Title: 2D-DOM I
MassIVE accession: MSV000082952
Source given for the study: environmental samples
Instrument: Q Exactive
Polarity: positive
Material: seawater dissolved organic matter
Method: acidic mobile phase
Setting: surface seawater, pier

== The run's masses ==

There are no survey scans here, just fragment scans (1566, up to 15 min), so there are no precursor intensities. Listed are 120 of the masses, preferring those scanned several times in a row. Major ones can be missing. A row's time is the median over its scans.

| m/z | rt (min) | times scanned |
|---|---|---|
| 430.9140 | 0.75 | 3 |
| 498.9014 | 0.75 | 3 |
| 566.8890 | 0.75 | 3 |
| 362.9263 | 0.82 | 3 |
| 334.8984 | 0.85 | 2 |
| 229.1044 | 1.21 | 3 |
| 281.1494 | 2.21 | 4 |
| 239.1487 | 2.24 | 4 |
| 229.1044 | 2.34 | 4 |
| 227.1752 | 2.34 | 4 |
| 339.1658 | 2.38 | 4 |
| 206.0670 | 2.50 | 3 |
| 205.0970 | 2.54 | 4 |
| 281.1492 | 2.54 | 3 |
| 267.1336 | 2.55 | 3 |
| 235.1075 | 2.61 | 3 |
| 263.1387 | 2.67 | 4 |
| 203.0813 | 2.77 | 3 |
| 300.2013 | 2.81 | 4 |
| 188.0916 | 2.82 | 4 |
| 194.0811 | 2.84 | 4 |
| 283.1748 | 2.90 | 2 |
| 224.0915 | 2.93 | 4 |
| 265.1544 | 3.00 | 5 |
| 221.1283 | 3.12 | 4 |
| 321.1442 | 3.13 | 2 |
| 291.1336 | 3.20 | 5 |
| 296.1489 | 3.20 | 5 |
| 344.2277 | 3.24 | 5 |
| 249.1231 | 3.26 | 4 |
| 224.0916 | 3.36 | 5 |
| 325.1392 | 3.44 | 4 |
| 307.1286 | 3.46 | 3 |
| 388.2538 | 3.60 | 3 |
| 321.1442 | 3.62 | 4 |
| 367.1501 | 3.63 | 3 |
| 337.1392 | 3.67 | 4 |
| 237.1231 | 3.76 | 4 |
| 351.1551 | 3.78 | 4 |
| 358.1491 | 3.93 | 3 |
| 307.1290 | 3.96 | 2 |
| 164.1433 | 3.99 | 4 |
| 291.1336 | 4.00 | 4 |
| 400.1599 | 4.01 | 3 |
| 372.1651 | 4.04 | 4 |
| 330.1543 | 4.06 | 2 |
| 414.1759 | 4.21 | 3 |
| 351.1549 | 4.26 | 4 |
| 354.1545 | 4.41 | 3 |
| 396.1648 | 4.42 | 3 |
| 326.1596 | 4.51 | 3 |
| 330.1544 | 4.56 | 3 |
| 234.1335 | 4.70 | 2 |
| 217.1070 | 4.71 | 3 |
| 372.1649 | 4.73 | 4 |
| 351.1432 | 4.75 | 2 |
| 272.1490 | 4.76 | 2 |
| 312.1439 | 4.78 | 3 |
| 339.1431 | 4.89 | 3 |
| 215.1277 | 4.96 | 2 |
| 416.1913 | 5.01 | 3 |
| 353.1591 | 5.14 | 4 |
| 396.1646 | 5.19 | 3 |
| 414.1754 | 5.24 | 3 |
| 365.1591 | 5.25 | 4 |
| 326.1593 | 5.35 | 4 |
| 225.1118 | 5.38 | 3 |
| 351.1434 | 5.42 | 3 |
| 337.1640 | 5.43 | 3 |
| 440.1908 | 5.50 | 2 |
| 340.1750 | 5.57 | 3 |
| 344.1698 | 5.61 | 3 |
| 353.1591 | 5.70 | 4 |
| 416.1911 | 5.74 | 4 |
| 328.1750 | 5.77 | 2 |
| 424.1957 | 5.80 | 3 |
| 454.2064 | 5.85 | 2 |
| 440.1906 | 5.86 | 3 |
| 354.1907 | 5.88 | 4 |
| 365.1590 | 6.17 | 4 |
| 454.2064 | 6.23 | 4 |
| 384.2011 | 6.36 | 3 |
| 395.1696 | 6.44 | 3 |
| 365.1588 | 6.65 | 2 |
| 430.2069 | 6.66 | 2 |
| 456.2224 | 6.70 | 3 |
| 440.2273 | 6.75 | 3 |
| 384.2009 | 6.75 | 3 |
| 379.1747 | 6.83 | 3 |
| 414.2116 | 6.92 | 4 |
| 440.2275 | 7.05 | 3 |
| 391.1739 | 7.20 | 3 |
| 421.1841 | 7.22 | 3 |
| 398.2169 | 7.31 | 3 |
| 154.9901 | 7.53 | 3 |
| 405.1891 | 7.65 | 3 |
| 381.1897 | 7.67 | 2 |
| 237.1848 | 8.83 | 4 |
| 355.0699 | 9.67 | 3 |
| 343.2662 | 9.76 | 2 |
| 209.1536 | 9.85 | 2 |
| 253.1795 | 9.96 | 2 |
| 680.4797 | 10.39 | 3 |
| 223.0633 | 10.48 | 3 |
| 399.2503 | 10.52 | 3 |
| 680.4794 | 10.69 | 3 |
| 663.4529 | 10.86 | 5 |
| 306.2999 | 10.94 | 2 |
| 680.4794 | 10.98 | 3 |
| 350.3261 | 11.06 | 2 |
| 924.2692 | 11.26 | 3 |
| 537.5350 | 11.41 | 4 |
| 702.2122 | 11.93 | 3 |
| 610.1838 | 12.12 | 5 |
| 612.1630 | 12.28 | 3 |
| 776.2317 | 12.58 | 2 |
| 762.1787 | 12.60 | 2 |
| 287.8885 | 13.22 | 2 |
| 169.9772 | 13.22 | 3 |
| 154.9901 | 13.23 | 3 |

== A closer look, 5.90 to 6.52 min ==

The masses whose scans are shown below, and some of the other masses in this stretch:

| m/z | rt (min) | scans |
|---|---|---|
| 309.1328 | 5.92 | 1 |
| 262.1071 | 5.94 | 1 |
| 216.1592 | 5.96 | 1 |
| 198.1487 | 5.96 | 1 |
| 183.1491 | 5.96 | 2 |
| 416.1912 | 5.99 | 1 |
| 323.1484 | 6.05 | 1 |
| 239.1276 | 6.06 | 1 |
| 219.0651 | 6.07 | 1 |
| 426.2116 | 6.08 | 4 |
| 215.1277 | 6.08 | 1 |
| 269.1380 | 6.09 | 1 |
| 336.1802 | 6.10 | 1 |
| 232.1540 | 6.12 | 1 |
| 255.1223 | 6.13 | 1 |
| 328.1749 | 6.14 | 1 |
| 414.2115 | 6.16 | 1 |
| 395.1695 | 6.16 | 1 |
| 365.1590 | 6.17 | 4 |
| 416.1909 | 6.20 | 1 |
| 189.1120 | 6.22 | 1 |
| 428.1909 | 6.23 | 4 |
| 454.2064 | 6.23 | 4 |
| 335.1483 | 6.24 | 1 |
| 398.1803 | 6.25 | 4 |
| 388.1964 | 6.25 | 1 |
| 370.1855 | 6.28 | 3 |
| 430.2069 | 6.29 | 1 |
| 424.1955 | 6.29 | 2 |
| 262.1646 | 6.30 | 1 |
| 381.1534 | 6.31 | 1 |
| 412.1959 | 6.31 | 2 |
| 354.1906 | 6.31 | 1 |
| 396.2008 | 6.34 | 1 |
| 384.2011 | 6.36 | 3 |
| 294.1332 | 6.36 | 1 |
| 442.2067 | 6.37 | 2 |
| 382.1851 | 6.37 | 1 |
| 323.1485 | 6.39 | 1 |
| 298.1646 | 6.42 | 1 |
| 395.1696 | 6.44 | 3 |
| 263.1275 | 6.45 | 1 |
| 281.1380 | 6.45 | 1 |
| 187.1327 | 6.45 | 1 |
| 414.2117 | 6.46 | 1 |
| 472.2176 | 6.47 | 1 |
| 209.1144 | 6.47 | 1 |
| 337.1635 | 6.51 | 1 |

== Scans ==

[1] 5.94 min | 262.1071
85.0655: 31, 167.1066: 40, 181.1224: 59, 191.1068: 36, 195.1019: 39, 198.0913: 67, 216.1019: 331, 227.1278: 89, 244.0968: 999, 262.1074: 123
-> Ion C14H16NO4+, likely [M+H]+ of C14H15NO4; structure open. (p = 0.91).
Annotated peaks: 262.1074: C14H16NO4+ precursor; 244.0968: C14H14NO3+ loss of H2O; 216.1019: C13H14NO2+ loss of CH2O2; 198.0913: C13H12NO+ loss of CH2O2 + H2O
Possible structures for C14H15NO4 [M+H]+ (probability): 17% O=c1ccn(CCO)c(C(O)c2ccccc2)c1O; 3% CC(=Cc1ccc2c(c1)C(C)(C)OC(=O)N2)C(=O)O; 80% none of these

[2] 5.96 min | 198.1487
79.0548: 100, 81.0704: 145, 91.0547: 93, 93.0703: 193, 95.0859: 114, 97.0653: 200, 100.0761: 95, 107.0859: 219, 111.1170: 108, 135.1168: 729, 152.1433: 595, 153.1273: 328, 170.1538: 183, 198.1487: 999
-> The ion is C11H20NO2+. (p = 1.00).
Annotated peaks: 198.1487: C11H20NO2+ precursor; 170.1538: C10H20NO+ loss of CO; 153.1273: C10H17O+ loss of CH3NO; 152.1433: C10H18N+ loss of CH2O2; 135.1168: C10H15+ loss of CH5NO2; 111.1170: C8H15+ loss of C3H5NO2; 107.0859: C8H11+ loss of C3H9NO2; 100.0761: C5H10NO+ loss of C6H10O; 97.0653: C6H9O+; 95.0859: C7H11+; 93.0703: C7H9+; 91.0547: C7H7+; 81.0704: C6H9+; 79.0548: C6H7+

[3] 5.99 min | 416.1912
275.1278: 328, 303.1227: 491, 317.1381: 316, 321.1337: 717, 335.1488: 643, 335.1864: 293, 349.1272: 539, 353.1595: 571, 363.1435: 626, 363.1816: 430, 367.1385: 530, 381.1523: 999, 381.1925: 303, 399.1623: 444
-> Ion C19H30NO9+, likely [M+NH4]+ of C19H26O9; structure open. (p = 0.95).
Annotated peaks: 367.1385: C18H23O8+; 363.1435: C19H23O7+ loss of 2 H2O + NH3; 353.1595: C18H25O7+ loss of CH5NO2; 349.1272: C18H21O7+; 335.1488: C18H23O6+; 321.1337: C17H21O6+; 317.1381: C18H21O5+; 303.1227: C17H19O5+; 275.1278: C16H19O4+

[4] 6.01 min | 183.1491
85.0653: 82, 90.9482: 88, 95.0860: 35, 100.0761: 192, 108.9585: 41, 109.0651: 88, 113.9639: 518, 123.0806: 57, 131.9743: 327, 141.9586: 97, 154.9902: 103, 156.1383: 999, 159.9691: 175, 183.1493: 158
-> Ion C10H19N2O+, likely [M+H]+ of C10H18N2O; structure open. (p = 0.80).
Annotated peaks: 183.1493: C10H19N2O+ precursor; 156.1383: C9H18NO+ loss of HCN; 123.0806: C8H11O+ loss of C2H8N2; 109.0651: C7H9O+ loss of C3H10N2; 100.0761: C5H10NO+ loss of C5H9N; 85.0653: C5H9O+ loss of C5H10N2

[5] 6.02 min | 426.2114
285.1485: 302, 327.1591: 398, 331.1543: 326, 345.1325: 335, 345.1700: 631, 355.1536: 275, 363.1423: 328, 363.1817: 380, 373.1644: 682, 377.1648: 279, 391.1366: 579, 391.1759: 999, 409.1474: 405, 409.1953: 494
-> Ion C21H32NO8+, likely [M+NH4]+ of C21H28O8; structure open. (p = 0.97).
Annotated peaks: 391.1759: C21H27O7+ loss of H2O + NH3; 373.1644: C21H25O6+ loss of 2 H2O + NH3; 363.1817: C20H27O6+ loss of CH5NO2; 355.1536: C21H23O5+; 345.1700: C20H25O5+; 345.1325: C19H21O6+; 331.1543: C19H23O5+; 327.1591: C20H23O4+; 285.1485: C18H21O3+

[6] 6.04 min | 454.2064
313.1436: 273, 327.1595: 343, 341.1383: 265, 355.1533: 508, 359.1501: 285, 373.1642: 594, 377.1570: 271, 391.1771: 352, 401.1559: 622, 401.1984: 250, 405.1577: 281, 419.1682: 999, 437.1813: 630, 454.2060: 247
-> Ion C22H32NO9+, likely [M+NH4]+ of C22H28O9; structure open. (p = 0.95).
Annotated peaks: 454.2060: C22H32NO9+ precursor; 437.1813: C22H29O9+ loss of NH3; 391.1771: C21H27O7+ loss of CH5NO2; 373.1642: C21H25O6+; 359.1501: C20H23O6+; 355.1533: C21H23O5+; 341.1383: C20H21O5+; 327.1595: C20H23O4+; 313.1436: C19H21O4+

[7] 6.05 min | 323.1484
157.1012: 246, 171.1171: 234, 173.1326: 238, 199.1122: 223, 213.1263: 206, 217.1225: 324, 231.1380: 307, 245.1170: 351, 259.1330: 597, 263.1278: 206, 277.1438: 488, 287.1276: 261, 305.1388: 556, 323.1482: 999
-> The ion is C17H23O6+. (p = 1.00).
Annotated peaks: 323.1482: C17H23O6+ precursor; 305.1388: C17H21O5+ loss of H2O; 287.1276: C17H19O4+ loss of 2 H2O; 277.1438: C16H21O4+ loss of CH2O2; 263.1278: C15H19O4+ loss of C2H4O2; 259.1330: C16H19O3+ loss of CH2O2 + H2O; 245.1170: C15H17O3+ loss of C2H6O3; 231.1380: C15H19O2+ loss of C2H4O4; 217.1225: C14H17O2+; 199.1122: C14H15O+; 173.1326: C13H17+; 171.1171: C13H15+; 157.1012: C12H13+

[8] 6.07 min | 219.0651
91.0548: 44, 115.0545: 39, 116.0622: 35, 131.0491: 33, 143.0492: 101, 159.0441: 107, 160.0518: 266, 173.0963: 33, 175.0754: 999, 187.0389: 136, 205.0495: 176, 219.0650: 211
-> The ion is C12H11O4+. (p = 1.00).
Annotated peaks: 219.0650: C12H11O4+ precursor; 205.0495: C11H9O4+ loss of CH2; 187.0389: C11H7O3+ loss of CH4O; 175.0754: C11H11O2+ loss of CO2; 160.0518: C10H8O2+•; 159.0441: C10H7O2+ loss of C2H4O2; 143.0492: C10H7O+ loss of C2H4O3; 91.0548: C7H7+

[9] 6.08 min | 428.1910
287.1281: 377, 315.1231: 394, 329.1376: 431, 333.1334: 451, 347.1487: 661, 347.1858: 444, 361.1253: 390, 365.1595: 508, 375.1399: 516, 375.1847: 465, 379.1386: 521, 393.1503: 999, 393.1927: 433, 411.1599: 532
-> Ion C20H30NO9+, likely [M+NH4]+ of C20H26O9; structure open. (p = 0.96).
Annotated peaks: 379.1386: C19H23O8+; 365.1595: C19H25O7+ loss of CH5NO2; 347.1487: C19H23O6+; 333.1334: C18H21O6+; 329.1376: C19H21O5+; 315.1231: C18H19O5+; 287.1281: C17H19O4+

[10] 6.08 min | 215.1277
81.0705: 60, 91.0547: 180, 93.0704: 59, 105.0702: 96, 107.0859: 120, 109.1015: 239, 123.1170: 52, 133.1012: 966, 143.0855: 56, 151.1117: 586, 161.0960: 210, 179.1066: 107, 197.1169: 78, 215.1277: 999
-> Tentative: 2-Undecenedioic acid (C11H18O4, [M+H]+), OC(=O)CCCCCCCC=CC(=O)O, or a close isomer.
Annotated peaks: 215.1277: C11H19O4+ precursor; 151.1117: C10H15O+ loss of CH2O2 + H2O; 133.1012: C10H13+; 123.1170: C9H15+ loss of C2H4O4; 109.1015: C8H13+; 107.0859: C8H11+; 105.0702: C8H9+; 93.0704: C7H9+; 91.0547: C7H7+; 81.0705: C6H9+

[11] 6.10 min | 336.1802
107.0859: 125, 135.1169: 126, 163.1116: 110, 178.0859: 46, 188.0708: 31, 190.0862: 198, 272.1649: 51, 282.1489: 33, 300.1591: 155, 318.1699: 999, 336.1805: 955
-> The ion is C18H26NO5+. (p = 1.00).
Annotated peaks: 336.1805: C18H26NO5+ precursor; 318.1699: C18H24NO4+ loss of H2O; 300.1591: C18H22NO3+ loss of 2 H2O; 272.1649: C17H22NO2+ loss of CH2O2 + H2O; 190.0862: C11H12NO2+; 178.0859: C10H12NO2+; 163.1116: C11H15O+; 135.1169: C10H15+; 107.0859: C8H11+

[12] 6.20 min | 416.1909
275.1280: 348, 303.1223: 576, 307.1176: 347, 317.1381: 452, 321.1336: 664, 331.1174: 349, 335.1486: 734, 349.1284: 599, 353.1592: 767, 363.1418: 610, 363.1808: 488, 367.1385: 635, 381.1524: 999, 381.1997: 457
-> Ion C19H30NO9+, likely [M+NH4]+ of C19H26O9; structure open. (p = 0.98).
Annotated peaks: 367.1385: C18H23O8+; 353.1592: C18H25O7+ loss of CH5NO2; 349.1284: C18H21O7+; 335.1486: C18H23O6+; 331.1174: C18H19O6+; 321.1336: C17H21O6+; 317.1381: C18H21O5+; 307.1176: C16H19O6+; 303.1223: C17H19O5+; 275.1280: C16H19O4+

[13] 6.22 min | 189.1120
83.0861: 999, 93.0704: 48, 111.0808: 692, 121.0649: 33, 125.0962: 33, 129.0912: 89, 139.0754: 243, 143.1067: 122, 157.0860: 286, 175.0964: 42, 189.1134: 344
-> [M+H]+ of C9H16O4; best candidate, uncertain: Suberic acid monomethyl ester, COC(=O)CCCCCCC(=O)O. (p = 0.58).
Annotated peaks: 189.1134: C9H17O4+ precursor; 175.0964: C8H15O4+ loss of CH2; 157.0860: C8H13O3+ loss of CH4O; 143.1067: C8H15O2+ loss of CH2O2; 139.0754: C8H11O2+; 129.0912: C7H13O2+ loss of C2H4O2; 111.0808: C7H11O+ loss of C2H6O3; 93.0704: C7H9+; 83.0861: C6H11+
Possible structures for C9H16O4 [M+H]+ (probability): 58% Suberic acid monomethyl ester, COC(=O)CCCCCCC(=O)O; 10% Azelaic acid, O=C(O)CCCCCCCC(=O)O; 32% none of these

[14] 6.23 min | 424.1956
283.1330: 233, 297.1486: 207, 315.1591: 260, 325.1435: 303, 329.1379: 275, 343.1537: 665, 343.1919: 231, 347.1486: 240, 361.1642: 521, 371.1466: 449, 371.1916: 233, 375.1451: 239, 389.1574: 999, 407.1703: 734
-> Ion C21H30NO8+, likely [M+NH4]+ of C21H26O8; structure open. (p = 0.95).
Annotated peaks: 407.1703: C21H27O8+ loss of NH3; 375.1451: C20H23O7+; 361.1642: C20H25O6+ loss of CH5NO2; 347.1486: C19H23O6+ loss of C2H7NO2; 343.1537: C20H23O5+; 329.1379: C19H21O5+; 325.1435: C20H21O4+; 315.1591: C19H23O4+; 297.1486: C19H21O3+; 283.1330: C18H19O3+

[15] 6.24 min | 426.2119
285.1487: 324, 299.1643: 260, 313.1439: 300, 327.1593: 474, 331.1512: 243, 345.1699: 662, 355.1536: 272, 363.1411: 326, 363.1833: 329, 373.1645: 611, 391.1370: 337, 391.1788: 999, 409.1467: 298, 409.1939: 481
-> Ion C21H32NO8+, likely [M+NH4]+ of C21H28O8; structure open. (p = 0.97).
Annotated peaks: 373.1645: C21H25O6+ loss of 2 H2O + NH3; 355.1536: C21H23O5+; 345.1699: C20H25O5+; 327.1593: C20H23O4+; 313.1439: C19H21O4+; 299.1643: C19H23O3+; 285.1487: C18H21O3+

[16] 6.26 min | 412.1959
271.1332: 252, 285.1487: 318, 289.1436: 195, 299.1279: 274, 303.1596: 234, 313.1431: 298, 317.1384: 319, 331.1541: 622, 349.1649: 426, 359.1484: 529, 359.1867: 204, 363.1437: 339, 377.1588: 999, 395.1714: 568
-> Ion C20H30NO8+, likely [M+NH4]+ of C20H26O8; structure open. (p = 0.97).
Annotated peaks: 395.1714: C20H27O8+ loss of NH3; 377.1588: C20H25O7+ loss of H2O + NH3; 363.1437: C19H23O7+; 359.1484: C20H23O6+ loss of 2 H2O + NH3; 349.1649: C19H25O6+ loss of CH5NO2; 331.1541: C19H23O5+; 317.1384: C18H21O5+; 313.1431: C19H21O4+; 303.1596: C18H23O4+; 299.1279: C18H19O4+; 289.1436: C17H21O4+; 285.1487: C18H21O3+; 271.1332: C17H19O3+

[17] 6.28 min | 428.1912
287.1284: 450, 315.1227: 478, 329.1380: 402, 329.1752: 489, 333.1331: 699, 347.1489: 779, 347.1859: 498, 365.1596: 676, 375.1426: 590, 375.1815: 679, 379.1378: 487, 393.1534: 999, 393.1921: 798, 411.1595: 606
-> Ion C20H30NO9+, likely [M+NH4]+ of C20H26O9; structure open. (p = 0.96).
Annotated peaks: 393.1534: C20H25O8+ loss of H2O + NH3; 379.1378: C19H23O8+; 365.1596: C19H25O7+ loss of CH5NO2; 347.1489: C19H23O6+; 333.1331: C18H21O6+; 329.1380: C19H21O5+; 315.1227: C18H19O5+; 287.1284: C17H19O4+

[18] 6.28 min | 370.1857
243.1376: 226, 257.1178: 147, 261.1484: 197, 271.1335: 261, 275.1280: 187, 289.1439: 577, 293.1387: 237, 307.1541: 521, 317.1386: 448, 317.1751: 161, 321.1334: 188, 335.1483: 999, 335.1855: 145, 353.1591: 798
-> Ion C18H28NO7+, likely [M+NH4]+ of C18H24O7; structure open. (p = 0.97).
Annotated peaks: 353.1591: C18H25O7+ loss of NH3; 335.1483: C18H23O6+ loss of H2O + NH3; 321.1334: C17H21O6+; 317.1386: C18H21O5+ loss of 2 H2O + NH3; 307.1541: C17H23O5+ loss of CH5NO2; 293.1387: C16H21O5+ loss of C2H7NO2; 289.1439: C17H21O4+; 275.1280: C16H19O4+; 271.1335: C17H19O3+; 261.1484: C16H21O3+; 257.1178: C16H17O3+; 243.1376: C16H19O2+

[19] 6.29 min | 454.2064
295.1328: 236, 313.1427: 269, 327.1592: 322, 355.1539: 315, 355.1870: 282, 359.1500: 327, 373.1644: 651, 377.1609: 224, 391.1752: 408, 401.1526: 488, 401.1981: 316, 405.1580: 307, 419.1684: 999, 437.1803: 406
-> Ion C22H32NO9+, likely [M+NH4]+ of C22H28O9; structure open. (p = 0.93). Likely class: Prenol lipids.
Annotated peaks: 437.1803: C22H29O9+ loss of NH3; 391.1752: C21H27O7+ loss of CH5NO2; 377.1609: C20H25O7+ loss of C2H7NO2; 373.1644: C21H25O6+; 359.1500: C20H23O6+; 355.1539: C21H23O5+; 327.1592: C20H23O4+; 313.1427: C19H21O4+; 295.1328: C19H19O3+

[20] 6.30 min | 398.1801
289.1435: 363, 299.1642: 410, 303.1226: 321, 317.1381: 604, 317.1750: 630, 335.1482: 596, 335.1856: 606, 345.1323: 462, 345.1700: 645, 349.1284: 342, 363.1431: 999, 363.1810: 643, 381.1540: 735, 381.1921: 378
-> Ion C19H28NO8+, likely [M+NH4]+ of C19H24O8; structure open. (p = 0.97).
Annotated peaks: 381.1540: C19H25O8+ loss of NH3; 363.1431: C19H23O7+ loss of H2O + NH3; 349.1284: C18H21O7+; 345.1323: C19H21O6+ loss of 2 H2O + NH3; 335.1482: C18H23O6+ loss of CH5NO2; 317.1381: C18H21O5+; 303.1226: C17H19O5+; 289.1435: C17H21O4+

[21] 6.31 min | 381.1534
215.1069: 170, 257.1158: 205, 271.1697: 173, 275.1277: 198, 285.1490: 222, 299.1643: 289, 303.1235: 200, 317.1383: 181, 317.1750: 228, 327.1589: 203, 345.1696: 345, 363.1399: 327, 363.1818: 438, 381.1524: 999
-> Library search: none. No formula scored well. Neutral losses: CH2O2 + H2O to 317.1383.

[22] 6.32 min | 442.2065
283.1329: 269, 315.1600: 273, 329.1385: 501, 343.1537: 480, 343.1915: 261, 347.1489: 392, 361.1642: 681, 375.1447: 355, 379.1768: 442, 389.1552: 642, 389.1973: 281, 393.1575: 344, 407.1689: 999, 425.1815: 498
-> Ion C21H32NO9+, likely [M+NH4]+ of C21H28O9; structure open. (p = 0.94).
Annotated peaks: 425.1815: C21H29O9+ loss of NH3; 407.1689: C21H27O8+ loss of H2O + NH3; 379.1768: C20H27O7+ loss of CH5NO2; 375.1447: C20H23O7+; 361.1642: C20H25O6+; 347.1489: C19H23O6+; 343.1537: C20H23O5+; 329.1385: C19H21O5+; 315.1600: C19H23O4+; 283.1329: C18H19O3+

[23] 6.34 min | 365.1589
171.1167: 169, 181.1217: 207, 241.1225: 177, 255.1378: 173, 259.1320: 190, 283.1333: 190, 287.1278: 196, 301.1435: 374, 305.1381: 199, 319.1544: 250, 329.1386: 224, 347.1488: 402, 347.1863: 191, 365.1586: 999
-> The ion is C19H25O7+. (p = 1.00).
Annotated peaks: 365.1586: C19H25O7+ precursor; 347.1488: C19H23O6+ loss of H2O; 329.1386: C19H21O5+ loss of 2 H2O; 319.1544: C18H23O5+ loss of CH2O2; 305.1381: C17H21O5+ loss of C2H4O2; 301.1435: C18H21O4+ loss of CH2O2 + H2O; 287.1278: C17H19O4+ loss of C2H6O3; 283.1333: C18H19O3+; 255.1378: C17H19O2+; 241.1225: C16H17O2+; 181.1217: C11H17O2+; 171.1167: C13H15+

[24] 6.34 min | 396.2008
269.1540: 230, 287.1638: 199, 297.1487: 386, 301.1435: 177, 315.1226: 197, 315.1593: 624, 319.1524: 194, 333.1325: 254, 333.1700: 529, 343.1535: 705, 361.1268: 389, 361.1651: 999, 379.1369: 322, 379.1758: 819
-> The ion is C20H30NO7+. (p = 1.00).
Annotated peaks: 379.1758: C20H27O7+ loss of NH3; 361.1651: C20H25O6+ loss of H2O + NH3; 343.1535: C20H23O5+ loss of 2 H2O + NH3; 333.1700: C19H25O5+ loss of CH5NO2; 333.1325: C18H21O6+; 315.1593: C19H23O4+; 315.1226: C18H19O5+; 301.1435: C18H21O4+; 297.1487: C19H21O3+; 287.1638: C18H23O3+; 269.1540: C18H21O2+

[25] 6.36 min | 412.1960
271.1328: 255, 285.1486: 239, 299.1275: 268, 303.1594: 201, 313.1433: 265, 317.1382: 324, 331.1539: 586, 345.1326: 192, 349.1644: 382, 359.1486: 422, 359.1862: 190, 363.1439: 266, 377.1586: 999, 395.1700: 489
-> Ion C20H30NO8+, likely [M+NH4]+ of C20H26O8; structure open. (p = 0.98).
Annotated peaks: 395.1700: C20H27O8+ loss of NH3; 377.1586: C20H25O7+ loss of H2O + NH3; 363.1439: C19H23O7+; 359.1486: C20H23O6+ loss of 2 H2O + NH3; 349.1644: C19H25O6+ loss of CH5NO2; 345.1326: C19H21O6+; 331.1539: C19H23O5+; 317.1382: C18H21O5+; 313.1433: C19H21O4+; 303.1594: C18H23O4+; 299.1275: C18H19O4+; 285.1486: C18H21O3+; 271.1328: C17H19O3+

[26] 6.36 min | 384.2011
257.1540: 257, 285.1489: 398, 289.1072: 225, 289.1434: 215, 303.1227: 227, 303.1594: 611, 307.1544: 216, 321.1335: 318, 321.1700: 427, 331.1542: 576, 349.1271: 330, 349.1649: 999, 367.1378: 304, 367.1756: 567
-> Ion C19H30NO7+, likely [M+NH4]+ of C19H26O7; structure open. (p = 0.98).
Annotated peaks: 367.1756: C19H27O7+ loss of NH3; 349.1649: C19H25O6+ loss of H2O + NH3; 331.1542: C19H23O5+ loss of 2 H2O + NH3; 321.1700: C18H25O5+ loss of CH5NO2; 321.1335: C17H21O6+; 307.1544: C17H23O5+ loss of C2H7NO2; 303.1594: C18H23O4+; 303.1227: C17H19O5+; 289.1434: C17H21O4+; 289.1072: C16H17O5+; 285.1489: C18H21O3+; 257.1540: C17H21O2+

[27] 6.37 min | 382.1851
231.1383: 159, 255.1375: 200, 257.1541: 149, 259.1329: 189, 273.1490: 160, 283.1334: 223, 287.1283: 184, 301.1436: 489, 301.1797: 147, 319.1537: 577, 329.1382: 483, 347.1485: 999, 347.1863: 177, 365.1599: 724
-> Ion C19H28NO7+, likely [M+NH4]+ of C19H24O7; structure open. (p = 0.96).
Annotated peaks: 365.1599: C19H25O7+ loss of NH3; 347.1485: C19H23O6+ loss of H2O + NH3; 329.1382: C19H21O5+ loss of 2 H2O + NH3; 319.1537: C18H23O5+ loss of CH5NO2; 301.1436: C18H21O4+; 287.1283: C17H19O4+; 283.1334: C18H19O3+; 273.1490: C17H21O3+; 259.1329: C16H19O3+; 257.1541: C17H21O2+; 255.1375: C17H19O2+; 231.1383: C15H19O2+

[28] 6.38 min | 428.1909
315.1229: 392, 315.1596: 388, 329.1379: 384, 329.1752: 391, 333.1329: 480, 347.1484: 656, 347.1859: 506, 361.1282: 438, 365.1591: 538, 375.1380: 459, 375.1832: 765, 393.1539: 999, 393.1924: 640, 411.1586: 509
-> Ion C20H30NO9+, likely [M+NH4]+ of C20H26O9; structure open. (p = 0.97).
Annotated peaks: 393.1539: C20H25O8+ loss of H2O + NH3; 365.1591: C19H25O7+ loss of CH5NO2; 361.1282: C19H21O7+; 347.1484: C19H23O6+; 333.1329: C18H21O6+; 329.1379: C19H21O5+; 315.1596: C19H23O4+; 315.1229: C18H19O5+

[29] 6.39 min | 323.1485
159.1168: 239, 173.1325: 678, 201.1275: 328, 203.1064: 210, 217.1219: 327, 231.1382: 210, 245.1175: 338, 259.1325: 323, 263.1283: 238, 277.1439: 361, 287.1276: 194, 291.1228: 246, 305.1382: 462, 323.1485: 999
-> Ion C17H23O6+, likely [M+H]+ of C17H22O6; structure open. (p = 0.84).
Annotated peaks: 323.1485: C17H23O6+ precursor; 305.1382: C17H21O5+ loss of H2O; 291.1228: C16H19O5+ loss of CH4O; 287.1276: C17H19O4+ loss of 2 H2O; 277.1439: C16H21O4+ loss of CH2O2; 263.1283: C15H19O4+ loss of C2H4O2; 259.1325: C16H19O3+ loss of CH2O2 + H2O; 245.1175: C15H17O3+ loss of C2H6O3; 231.1382: C15H19O2+ loss of C2H4O4; 217.1219: C14H17O2+; 203.1064: C13H15O2+; 201.1275: C14H17O+; 173.1325: C13H17+; 159.1168: C12H15+

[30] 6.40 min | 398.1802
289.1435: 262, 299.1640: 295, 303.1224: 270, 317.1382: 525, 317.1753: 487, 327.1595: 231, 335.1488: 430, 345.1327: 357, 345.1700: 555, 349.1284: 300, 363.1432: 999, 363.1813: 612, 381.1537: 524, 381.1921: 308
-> Ion C19H28NO8+, likely [M+NH4]+ of C19H24O8; structure open. (p = 0.97).
Annotated peaks: 381.1537: C19H25O8+ loss of NH3; 363.1432: C19H23O7+ loss of H2O + NH3; 349.1284: C18H21O7+; 345.1327: C19H21O6+ loss of 2 H2O + NH3; 335.1488: C18H23O6+ loss of CH5NO2; 317.1382: C18H21O5+; 303.1224: C17H19O5+; 289.1435: C17H21O4+

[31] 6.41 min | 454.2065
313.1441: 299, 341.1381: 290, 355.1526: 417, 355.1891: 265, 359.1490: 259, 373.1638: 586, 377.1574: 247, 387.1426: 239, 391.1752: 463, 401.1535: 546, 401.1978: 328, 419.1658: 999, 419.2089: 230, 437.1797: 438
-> Ion C22H32NO9+, likely [M+NH4]+ of C22H28O9; structure open. A better scan would help confirm this. (p = 0.87).
Annotated peaks: 437.1797: C22H29O9+ loss of NH3; 391.1752: C21H27O7+ loss of CH5NO2; 373.1638: C21H25O6+; 359.1490: C20H23O6+; 341.1381: C20H21O5+; 313.1441: C19H21O4+

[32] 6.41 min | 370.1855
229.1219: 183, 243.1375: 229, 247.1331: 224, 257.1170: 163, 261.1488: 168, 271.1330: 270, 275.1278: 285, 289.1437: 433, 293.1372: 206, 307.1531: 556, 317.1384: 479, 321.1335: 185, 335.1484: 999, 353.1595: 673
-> Ion C18H28NO7+, likely [M+NH4]+ of C18H24O7; structure open. (p = 0.97).
Annotated peaks: 353.1595: C18H25O7+ loss of NH3; 335.1484: C18H23O6+ loss of H2O + NH3; 321.1335: C17H21O6+; 317.1384: C18H21O5+ loss of 2 H2O + NH3; 307.1531: C17H23O5+ loss of CH5NO2; 289.1437: C17H21O4+; 275.1278: C16H19O4+; 271.1330: C17H19O3+; 261.1488: C16H21O3+; 257.1170: C16H17O3+; 247.1331: C15H19O3+; 243.1375: C16H19O2+; 229.1219: C15H17O2+

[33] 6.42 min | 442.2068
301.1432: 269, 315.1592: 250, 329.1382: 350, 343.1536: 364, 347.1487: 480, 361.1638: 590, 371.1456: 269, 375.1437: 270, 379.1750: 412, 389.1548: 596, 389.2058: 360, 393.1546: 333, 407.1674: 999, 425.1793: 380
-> The ion is C21H32NO9+. (p = 1.00).
Annotated peaks: 425.1793: C21H29O9+ loss of NH3; 393.1546: C20H25O8+; 389.2058: C18H31NO8+•; 379.1750: C20H27O7+ loss of CH5NO2; 375.1437: C20H23O7+; 361.1638: C20H25O6+; 347.1487: C19H23O6+; 343.1536: C20H23O5+; 329.1382: C19H21O5+; 315.1592: C19H23O4+; 301.1432: C18H21O4+

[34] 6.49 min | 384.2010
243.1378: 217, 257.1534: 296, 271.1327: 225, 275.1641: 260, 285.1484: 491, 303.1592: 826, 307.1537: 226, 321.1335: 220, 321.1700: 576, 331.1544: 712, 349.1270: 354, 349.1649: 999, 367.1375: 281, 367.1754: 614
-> Ion C19H30NO7+, likely [M+NH4]+ of C19H26O7; structure open. (p = 0.97).
Annotated peaks: 367.1754: C19H27O7+ loss of NH3; 349.1649: C19H25O6+ loss of H2O + NH3; 331.1544: C19H23O5+ loss of 2 H2O + NH3; 321.1700: C18H25O5+ loss of CH5NO2; 321.1335: C17H21O6+; 307.1537: C17H23O5+ loss of C2H7NO2; 303.1592: C18H23O4+; 285.1484: C18H21O3+; 275.1641: C17H23O3+; 271.1327: C17H19O3+; 257.1534: C17H21O2+; 243.1378: C16H19O2+

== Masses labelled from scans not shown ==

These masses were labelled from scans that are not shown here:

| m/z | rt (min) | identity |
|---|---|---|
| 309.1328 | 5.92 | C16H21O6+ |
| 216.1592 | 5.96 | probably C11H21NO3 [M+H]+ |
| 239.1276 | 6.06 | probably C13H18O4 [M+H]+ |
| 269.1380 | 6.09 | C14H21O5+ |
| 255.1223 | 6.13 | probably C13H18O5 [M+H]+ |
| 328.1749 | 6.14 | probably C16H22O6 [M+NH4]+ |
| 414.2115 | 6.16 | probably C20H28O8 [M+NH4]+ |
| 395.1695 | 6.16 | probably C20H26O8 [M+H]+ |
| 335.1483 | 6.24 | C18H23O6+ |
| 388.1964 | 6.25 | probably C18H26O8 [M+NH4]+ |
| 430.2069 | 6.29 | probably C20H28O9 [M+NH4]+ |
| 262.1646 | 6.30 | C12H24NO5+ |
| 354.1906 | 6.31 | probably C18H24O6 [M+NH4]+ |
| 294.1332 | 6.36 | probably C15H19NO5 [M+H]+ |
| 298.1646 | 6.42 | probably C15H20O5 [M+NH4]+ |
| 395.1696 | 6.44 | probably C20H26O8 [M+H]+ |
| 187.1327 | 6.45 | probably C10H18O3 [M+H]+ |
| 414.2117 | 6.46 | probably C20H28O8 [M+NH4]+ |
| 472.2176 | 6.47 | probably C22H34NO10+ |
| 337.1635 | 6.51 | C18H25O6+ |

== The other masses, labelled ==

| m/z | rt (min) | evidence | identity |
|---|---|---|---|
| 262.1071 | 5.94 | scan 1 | probably C14H15NO4 [M+H]+ |
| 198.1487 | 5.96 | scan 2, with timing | probably [M+H-H2O]+ of the molecule that gives 216.1592 (C11H21NO3) |
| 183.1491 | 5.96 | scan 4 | probably C10H18N2O [M+H]+ |
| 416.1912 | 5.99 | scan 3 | probably C19H26O9 [M+NH4]+ |
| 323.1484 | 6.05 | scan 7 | C17H23O6+ |
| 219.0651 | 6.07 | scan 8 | C12H11O4+ |
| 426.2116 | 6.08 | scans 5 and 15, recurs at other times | probably C21H28O8 [M+NH4]+ (perhaps background, or a peak's tail) |
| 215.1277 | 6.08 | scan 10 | tentatively 2-Undecenedioic acid or an isomer, C11H18O4 [M+H]+ |
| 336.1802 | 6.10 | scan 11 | C18H26NO5+ |
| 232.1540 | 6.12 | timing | probably [M+NH4]+ of the molecule that gives 215.1277 (tentatively 2-Undecenedioic acid or an isomer) |
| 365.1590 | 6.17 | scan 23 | C19H25O7+ |
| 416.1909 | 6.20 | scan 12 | probably C19H26O9 [M+NH4]+ |
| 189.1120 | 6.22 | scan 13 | tentatively Suberic acid monomethyl ester, C9H16O4 [M+H]+ |
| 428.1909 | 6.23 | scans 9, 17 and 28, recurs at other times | probably C20H26O9 [M+NH4]+ (perhaps background, or a peak's tail) |
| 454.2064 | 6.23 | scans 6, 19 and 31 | probably C22H28O9 [M+NH4]+ |
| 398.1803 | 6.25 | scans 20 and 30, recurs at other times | probably C19H24O8 [M+NH4]+ (perhaps background, or a peak's tail) |
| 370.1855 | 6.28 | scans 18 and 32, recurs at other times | probably C18H24O7 [M+NH4]+ (perhaps background, or a peak's tail) |
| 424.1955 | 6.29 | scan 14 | probably C21H26O8 [M+NH4]+ |
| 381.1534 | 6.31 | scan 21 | unassigned |
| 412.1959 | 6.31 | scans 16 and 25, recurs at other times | probably C20H26O8 [M+NH4]+ (perhaps background, or a peak's tail) |
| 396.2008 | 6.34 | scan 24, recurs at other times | C20H30NO7+ (perhaps background, or a peak's tail) |
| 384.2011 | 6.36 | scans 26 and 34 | probably C19H26O7 [M+NH4]+ |
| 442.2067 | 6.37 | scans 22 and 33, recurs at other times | probably C21H28O9 [M+NH4]+ (perhaps background, or a peak's tail) |
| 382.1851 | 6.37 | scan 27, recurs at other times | probably C19H24O7 [M+NH4]+ (perhaps background, or a peak's tail) |
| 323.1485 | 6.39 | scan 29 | probably C17H22O6 [M+H]+ |
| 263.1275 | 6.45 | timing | probably [M+H-H2O]+ of the molecule that gives 298.1646 (C15H20O5) |
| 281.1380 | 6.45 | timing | probably [M+H]+ of the molecule that gives 298.1646 (C15H20O5) |
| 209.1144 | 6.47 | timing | probably [M+Na]+ of the molecule that gives 187.1327 (C10H18O3) |

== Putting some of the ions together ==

- At 5.96 min, 2 masses probably come from one molecule, C11H21NO3: 216.1592 [M+H]+ and 198.1487 [M+H-H2O]+.
- At 6.08 min, 2 masses probably come from one molecule, tentatively 2-Undecenedioic acid or an isomer (C11H18O4): 215.1277 [M+H]+ and 232.1540 [M+NH4]+.
- At 6.42 min, 3 masses probably come from one molecule, C15H20O5: 298.1646 [M+NH4]+, 281.1380 [M+H]+ and 263.1275 [M+H-H2O]+.
- At 6.45 min, 2 masses probably come from one molecule, C10H18O3: 187.1327 [M+H]+ and 209.1144 [M+Na]+.